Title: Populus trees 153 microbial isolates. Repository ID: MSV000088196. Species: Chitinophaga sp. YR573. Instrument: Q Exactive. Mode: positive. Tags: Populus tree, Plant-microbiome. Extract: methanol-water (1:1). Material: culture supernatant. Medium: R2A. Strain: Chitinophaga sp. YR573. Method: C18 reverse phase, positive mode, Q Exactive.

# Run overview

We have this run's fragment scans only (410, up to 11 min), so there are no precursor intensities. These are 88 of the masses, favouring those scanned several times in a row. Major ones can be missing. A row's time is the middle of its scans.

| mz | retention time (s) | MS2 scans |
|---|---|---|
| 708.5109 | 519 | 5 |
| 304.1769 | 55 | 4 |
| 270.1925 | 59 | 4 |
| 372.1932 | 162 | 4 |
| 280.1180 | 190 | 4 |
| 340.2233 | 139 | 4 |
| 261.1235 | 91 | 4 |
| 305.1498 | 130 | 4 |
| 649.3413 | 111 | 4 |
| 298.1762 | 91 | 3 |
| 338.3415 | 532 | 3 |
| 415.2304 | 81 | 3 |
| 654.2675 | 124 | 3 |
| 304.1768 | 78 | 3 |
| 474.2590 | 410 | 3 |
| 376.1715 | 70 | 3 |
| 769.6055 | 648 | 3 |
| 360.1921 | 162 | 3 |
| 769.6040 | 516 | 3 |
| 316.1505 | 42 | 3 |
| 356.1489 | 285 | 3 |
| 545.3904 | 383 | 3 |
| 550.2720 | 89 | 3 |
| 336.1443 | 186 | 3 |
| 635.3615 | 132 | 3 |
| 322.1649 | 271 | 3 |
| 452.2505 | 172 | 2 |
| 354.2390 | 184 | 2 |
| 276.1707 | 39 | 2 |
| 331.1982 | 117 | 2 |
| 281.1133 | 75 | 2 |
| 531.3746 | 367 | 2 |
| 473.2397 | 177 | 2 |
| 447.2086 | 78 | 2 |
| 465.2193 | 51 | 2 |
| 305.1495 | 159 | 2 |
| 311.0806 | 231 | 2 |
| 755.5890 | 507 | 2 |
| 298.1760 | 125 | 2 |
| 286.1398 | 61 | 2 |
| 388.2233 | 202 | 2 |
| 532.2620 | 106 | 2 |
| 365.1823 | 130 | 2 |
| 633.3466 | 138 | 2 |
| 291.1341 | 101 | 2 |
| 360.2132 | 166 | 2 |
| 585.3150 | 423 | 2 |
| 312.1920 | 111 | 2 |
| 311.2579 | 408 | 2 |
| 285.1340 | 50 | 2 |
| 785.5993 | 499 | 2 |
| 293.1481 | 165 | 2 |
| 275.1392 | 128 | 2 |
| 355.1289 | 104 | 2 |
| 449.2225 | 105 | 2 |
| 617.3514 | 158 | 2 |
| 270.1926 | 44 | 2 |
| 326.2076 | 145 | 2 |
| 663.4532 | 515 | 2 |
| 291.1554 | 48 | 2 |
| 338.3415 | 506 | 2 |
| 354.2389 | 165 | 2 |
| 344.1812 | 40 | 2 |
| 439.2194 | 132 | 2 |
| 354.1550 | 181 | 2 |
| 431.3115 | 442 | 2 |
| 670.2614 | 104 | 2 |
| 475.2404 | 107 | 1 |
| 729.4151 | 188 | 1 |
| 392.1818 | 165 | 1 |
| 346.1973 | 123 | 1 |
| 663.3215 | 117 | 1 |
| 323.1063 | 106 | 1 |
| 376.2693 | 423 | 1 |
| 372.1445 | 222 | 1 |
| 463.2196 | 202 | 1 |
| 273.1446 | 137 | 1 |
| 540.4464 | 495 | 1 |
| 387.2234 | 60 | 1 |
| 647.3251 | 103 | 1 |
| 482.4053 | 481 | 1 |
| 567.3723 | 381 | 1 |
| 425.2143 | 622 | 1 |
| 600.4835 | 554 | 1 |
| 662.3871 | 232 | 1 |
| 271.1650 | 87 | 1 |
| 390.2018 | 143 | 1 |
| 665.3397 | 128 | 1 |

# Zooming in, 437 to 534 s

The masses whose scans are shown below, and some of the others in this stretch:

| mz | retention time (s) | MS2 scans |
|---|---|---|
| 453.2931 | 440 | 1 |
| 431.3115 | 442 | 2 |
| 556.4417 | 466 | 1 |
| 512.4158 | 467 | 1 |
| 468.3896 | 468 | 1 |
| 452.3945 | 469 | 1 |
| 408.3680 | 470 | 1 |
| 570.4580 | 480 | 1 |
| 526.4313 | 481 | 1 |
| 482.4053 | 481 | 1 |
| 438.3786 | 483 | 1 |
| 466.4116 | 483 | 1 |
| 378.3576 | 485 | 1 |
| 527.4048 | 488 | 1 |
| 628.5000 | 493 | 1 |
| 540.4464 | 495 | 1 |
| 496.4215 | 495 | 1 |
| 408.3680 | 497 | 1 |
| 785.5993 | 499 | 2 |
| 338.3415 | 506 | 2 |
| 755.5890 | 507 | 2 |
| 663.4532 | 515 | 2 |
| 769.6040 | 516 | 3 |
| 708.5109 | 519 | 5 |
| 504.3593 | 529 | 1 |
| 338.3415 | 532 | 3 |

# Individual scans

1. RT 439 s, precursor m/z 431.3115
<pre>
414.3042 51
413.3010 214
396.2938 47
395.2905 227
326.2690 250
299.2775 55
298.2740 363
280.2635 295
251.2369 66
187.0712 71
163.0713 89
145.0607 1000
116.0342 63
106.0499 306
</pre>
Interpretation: Likely formula C22H42N2O6 ([M+H]+, ion C22H43N2O6+).
Peak assignments: 106.0499 = C3H8NO3+ | 116.0342 = C4H6NO3+ | 145.0607 = C5H9N2O3+ | 163.0713 = C5H11N2O4+ | 187.0712 = C7H11N2O4+ | 251.2369 = C17H31O+ (loss of C5H12N2O5) | 280.2635 = C18H34NO+ (loss of C4H9NO5) | 298.2740 = C18H36NO2+ (loss of C4H7NO4) | 326.2690 = C19H36NO3+ (loss of C3H7NO3) | 395.2905 = C22H39N2O4+ (loss of 2 H2O) | 413.3010 = C22H41N2O5+ (loss of H2O)

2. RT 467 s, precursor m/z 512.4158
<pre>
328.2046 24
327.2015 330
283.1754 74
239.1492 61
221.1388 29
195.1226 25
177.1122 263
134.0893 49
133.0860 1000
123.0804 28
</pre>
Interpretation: Likely formula C26H54O8 ([M+NH4]+, ion C26H58NO8+).
Candidates for C26H54O8 [M+NH4]+, with the chance of each: Dodecylheptaglycol, CCCCCCCCCCCCOCCOCCOCCOCCOCCOCCOCCO 0.38 | CCCCCCCCCCC(C)OCCOCCOCCOCCOCCOCCOCCO (in silico) 0.04 | CCCCCCCC(CCCC)OCCOCCOCCOCCOCCOCCOCCO 0.04 | not listed 0.54
Peak assignments: 133.0860 = C6H13O3+ | 177.1122 = C8H17O4+ | 239.1492 = C10H23O6+ | 283.1754 = C12H27O7+ | 327.2015 = C14H31O8+ (loss of C12H27N)

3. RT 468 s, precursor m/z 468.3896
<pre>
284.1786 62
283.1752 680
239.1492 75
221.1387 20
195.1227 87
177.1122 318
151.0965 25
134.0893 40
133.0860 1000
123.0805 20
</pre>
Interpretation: Likely formula C24H50O7 ([M+NH4]+, ion C24H54NO7+).
Peak assignments: 195.1227 = C8H19O5+ | 239.1492 = C10H23O6+ | 283.1752 = C12H27O7+ (loss of C12H27N)

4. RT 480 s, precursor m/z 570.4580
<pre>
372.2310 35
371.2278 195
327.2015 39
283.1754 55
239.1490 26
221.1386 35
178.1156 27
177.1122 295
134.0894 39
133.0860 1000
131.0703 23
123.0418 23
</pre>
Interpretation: Likely formula C29H60O9 ([M+NH4]+, ion C29H64NO9+). Class: Organooxygen compounds.
Candidates for C29H60O9 [M+NH4]+, with the chance of each: CCCCCCCCCCCC(C)OCCOCCOCCOCCOCCOCCOCCOCCO 0.27 | CCCCCCCCCCCCCOCCOCCOCCOCCOCCOCCOCCOCCO 0.18 | not listed 0.55
Peak assignments: 133.0860 = C6H13O3+ | 177.1122 = C8H17O4+ | 283.1754 = C12H27O7+ | 371.2278 = C16H35O9+ (loss of C13H29N)

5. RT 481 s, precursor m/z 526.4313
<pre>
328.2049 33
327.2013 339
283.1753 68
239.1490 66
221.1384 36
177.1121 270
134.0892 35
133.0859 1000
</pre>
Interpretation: Likely formula C27H56O8 ([M+NH4]+, ion C27H60NO8+).
Candidates for C27H56O8 [M+NH4]+, with the chance of each: CCCCCCCCCCCCCOCCOCCOCCOCCOCCOCCOCCO 0.17 | CCCCCCCCCCCC(C)OCCOCCOCCOCCOCCOCCOCCO (in silico) 0.09 | not listed 0.74
Peak assignments: 239.1490 = C10H23O6+ | 283.1753 = C12H27O7+ | 327.2013 = C14H31O8+ (loss of C13H29N)

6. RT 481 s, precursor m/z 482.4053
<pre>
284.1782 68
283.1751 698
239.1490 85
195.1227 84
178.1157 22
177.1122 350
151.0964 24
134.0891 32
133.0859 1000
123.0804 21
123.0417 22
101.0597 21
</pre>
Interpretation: Likely formula C25H52O7 ([M+NH4]+, ion C25H56NO7+).
Candidates for C25H52O7 [M+NH4]+, with the chance of each: CCCCCCCCCCCCCOCCOCCOCCOCCOCCOCCO 0.24 | CCCCCCCCCCCC(C)OCCOCCOCCOCCOCCOCCO (in silico) 0.08 | not listed 0.68
Peak assignments: 195.1227 = C8H19O5+ | 239.1490 = C10H23O6+ | 283.1751 = C12H27O7+ (loss of C13H29N)

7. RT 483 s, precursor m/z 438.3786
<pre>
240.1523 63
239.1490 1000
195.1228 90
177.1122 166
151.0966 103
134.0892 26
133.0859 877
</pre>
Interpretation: Likely formula C23H48O6 ([M+NH4]+, ion C23H52NO6+).
Candidates for C23H48O6 [M+NH4]+, with the chance of each: 2-[2-[2-[2-(2-tridecoxyethoxy)ethoxy]ethoxy]ethoxy]ethanol, CCCCCCCCCCCCCOCCOCCOCCOCCOCCO 0.13 | CCCCCCCCCCCC(C)OCCOCCOCCOCCOCCO (in silico) 0.12 | not listed 0.75
Peak assignments: 151.0966 = C6H15O4+ | 195.1228 = C8H19O5+ | 239.1490 = C10H23O6+ (loss of C13H29N)

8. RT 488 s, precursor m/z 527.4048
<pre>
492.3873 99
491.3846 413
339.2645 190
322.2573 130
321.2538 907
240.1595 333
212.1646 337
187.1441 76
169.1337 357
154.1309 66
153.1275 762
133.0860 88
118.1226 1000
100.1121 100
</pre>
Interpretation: Likely formula C29H54N2O6 ([M+H]+, ion C29H55N2O6+).
Peak assignments: 100.1121 = C6H14N+ | 118.1226 = C6H16NO+ | 153.1275 = C10H17O+ | 169.1337 = C9H17N2O+ | 187.1441 = C9H19N2O2+ | 212.1646 = C12H22NO2+ | 240.1595 = C13H22NO3+ | 321.2538 = C19H33N2O2+ | 339.2645 = C19H35N2O3+ (loss of C10H20O3) | 491.3846 = C29H51N2O4+ (loss of 2 H2O)

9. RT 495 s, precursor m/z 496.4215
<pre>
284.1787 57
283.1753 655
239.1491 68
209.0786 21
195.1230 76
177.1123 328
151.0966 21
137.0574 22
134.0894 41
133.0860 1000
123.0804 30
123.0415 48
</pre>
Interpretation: Likely formula C26H54O7 ([M+NH4]+, ion C26H58NO7+).
Candidates for C26H54O7 [M+NH4]+, with the chance of each: 3,6,9,12,15,18-Hexaoxadotriacontan-1-ol, CCCCCCCCCCCCCCOCCOCCOCCOCCOCCOCCO 0.43 | CCCCCCCCCCCCC(C)OCCOCCOCCOCCOCCOCCO (in silico) 0.07 | not listed 0.50
Peak assignments: 195.1230 = C8H19O5+ | 239.1491 = C10H23O6+ | 283.1753 = C12H27O7+

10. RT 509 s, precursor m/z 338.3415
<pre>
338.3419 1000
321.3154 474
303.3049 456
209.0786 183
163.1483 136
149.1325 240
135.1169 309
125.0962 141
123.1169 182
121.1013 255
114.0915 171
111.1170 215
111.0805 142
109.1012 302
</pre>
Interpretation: Level 3: C22H43NO | [M+H]+ | FA 22:1 amide or isomer.
Peak assignments: 109.1012 = C8H13+ | 111.1170 = C8H15+ | 114.0915 = C6H12NO+ | 121.1013 = C9H13+ | 123.1169 = C9H15+ | 135.1169 = C10H15+ | 149.1325 = C11H17+ | 163.1483 = C12H19+ | 303.3049 = C22H39+ (loss of H2O + NH3) | 321.3154 = C22H41O+ (loss of NH3) | 338.3419 = C22H44NO+ precursor

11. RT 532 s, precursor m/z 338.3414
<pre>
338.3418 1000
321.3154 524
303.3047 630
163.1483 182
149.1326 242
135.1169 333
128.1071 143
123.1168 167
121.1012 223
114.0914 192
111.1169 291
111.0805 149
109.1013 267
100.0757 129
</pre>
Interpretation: Lipid FA 22:1 amide (C22H43NO, [M+H]+), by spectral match.
Peak assignments: 109.1013 = C8H13+ | 111.1169 = C8H15+ | 114.0914 = C6H12NO+ | 121.1012 = C9H13+ | 123.1168 = C9H15+ | 128.1071 = C7H14NO+ | 135.1169 = C10H15+ | 149.1326 = C11H17+ | 163.1483 = C12H19+ | 303.3047 = C22H39+ (loss of H2O + NH3) | 321.3154 = C22H41O+ (loss of NH3) | 338.3418 = C22H44NO+ precursor

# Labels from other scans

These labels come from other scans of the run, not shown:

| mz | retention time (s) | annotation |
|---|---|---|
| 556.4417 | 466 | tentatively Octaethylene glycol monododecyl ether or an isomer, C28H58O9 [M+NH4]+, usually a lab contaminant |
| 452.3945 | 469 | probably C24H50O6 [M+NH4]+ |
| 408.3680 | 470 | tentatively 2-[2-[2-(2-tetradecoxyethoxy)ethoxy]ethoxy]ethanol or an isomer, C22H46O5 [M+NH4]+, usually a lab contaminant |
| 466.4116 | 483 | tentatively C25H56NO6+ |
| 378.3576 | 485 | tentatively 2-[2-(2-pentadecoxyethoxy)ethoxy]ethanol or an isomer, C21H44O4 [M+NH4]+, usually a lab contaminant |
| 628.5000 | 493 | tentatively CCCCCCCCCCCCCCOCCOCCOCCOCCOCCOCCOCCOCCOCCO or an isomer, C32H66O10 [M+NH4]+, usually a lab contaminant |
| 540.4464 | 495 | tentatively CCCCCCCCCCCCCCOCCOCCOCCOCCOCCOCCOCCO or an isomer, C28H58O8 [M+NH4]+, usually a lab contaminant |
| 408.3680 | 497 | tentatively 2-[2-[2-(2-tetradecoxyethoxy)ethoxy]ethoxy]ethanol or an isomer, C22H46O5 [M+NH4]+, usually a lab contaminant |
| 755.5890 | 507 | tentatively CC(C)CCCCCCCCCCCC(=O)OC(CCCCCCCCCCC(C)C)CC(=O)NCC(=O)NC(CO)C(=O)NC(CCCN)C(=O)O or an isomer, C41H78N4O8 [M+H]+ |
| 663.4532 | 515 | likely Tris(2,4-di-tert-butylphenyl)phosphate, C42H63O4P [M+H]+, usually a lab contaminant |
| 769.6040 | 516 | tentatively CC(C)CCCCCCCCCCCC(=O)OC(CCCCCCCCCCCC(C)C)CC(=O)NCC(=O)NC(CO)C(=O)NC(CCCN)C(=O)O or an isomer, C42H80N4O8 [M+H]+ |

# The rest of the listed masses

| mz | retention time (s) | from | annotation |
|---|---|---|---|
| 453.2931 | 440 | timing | probably [M+Na]+ of the molecule that gives 431.3115 (C22H42N2O6) |
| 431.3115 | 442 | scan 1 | probably C22H42N2O6 [M+H]+ |
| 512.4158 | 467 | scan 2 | probably C26H54O8 [M+NH4]+, in a PEG-type series, so probably a contaminant |
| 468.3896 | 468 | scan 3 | probably C24H50O7 [M+NH4]+, in a PEG-type series, so probably a contaminant |
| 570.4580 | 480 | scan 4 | probably C29H60O9 [M+NH4]+ |
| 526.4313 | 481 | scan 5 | probably C27H56O8 [M+NH4]+ |
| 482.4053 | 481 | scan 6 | probably C25H52O7 [M+NH4]+ |
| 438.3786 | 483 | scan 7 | probably C23H48O6 [M+NH4]+ |
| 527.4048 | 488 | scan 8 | probably C29H54N2O6 [M+H]+ |
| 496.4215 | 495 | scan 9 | probably C26H54O7 [M+NH4]+, in a PEG-type series, so probably a contaminant |
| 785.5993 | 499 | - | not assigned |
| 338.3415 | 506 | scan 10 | tentatively FA 22:1 amide or an isomer, C22H43NO [M+H]+, usually a lab contaminant |
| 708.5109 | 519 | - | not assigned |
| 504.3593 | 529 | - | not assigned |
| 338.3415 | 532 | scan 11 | putatively FA 22:1 amide, C22H43NO [M+H]+, usually a lab contaminant |

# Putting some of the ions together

- At 442 s, 2 masses probably come from one molecule, C22H42N2O6: 431.3115 [M+H]+ and 453.2931 [M+Na]+.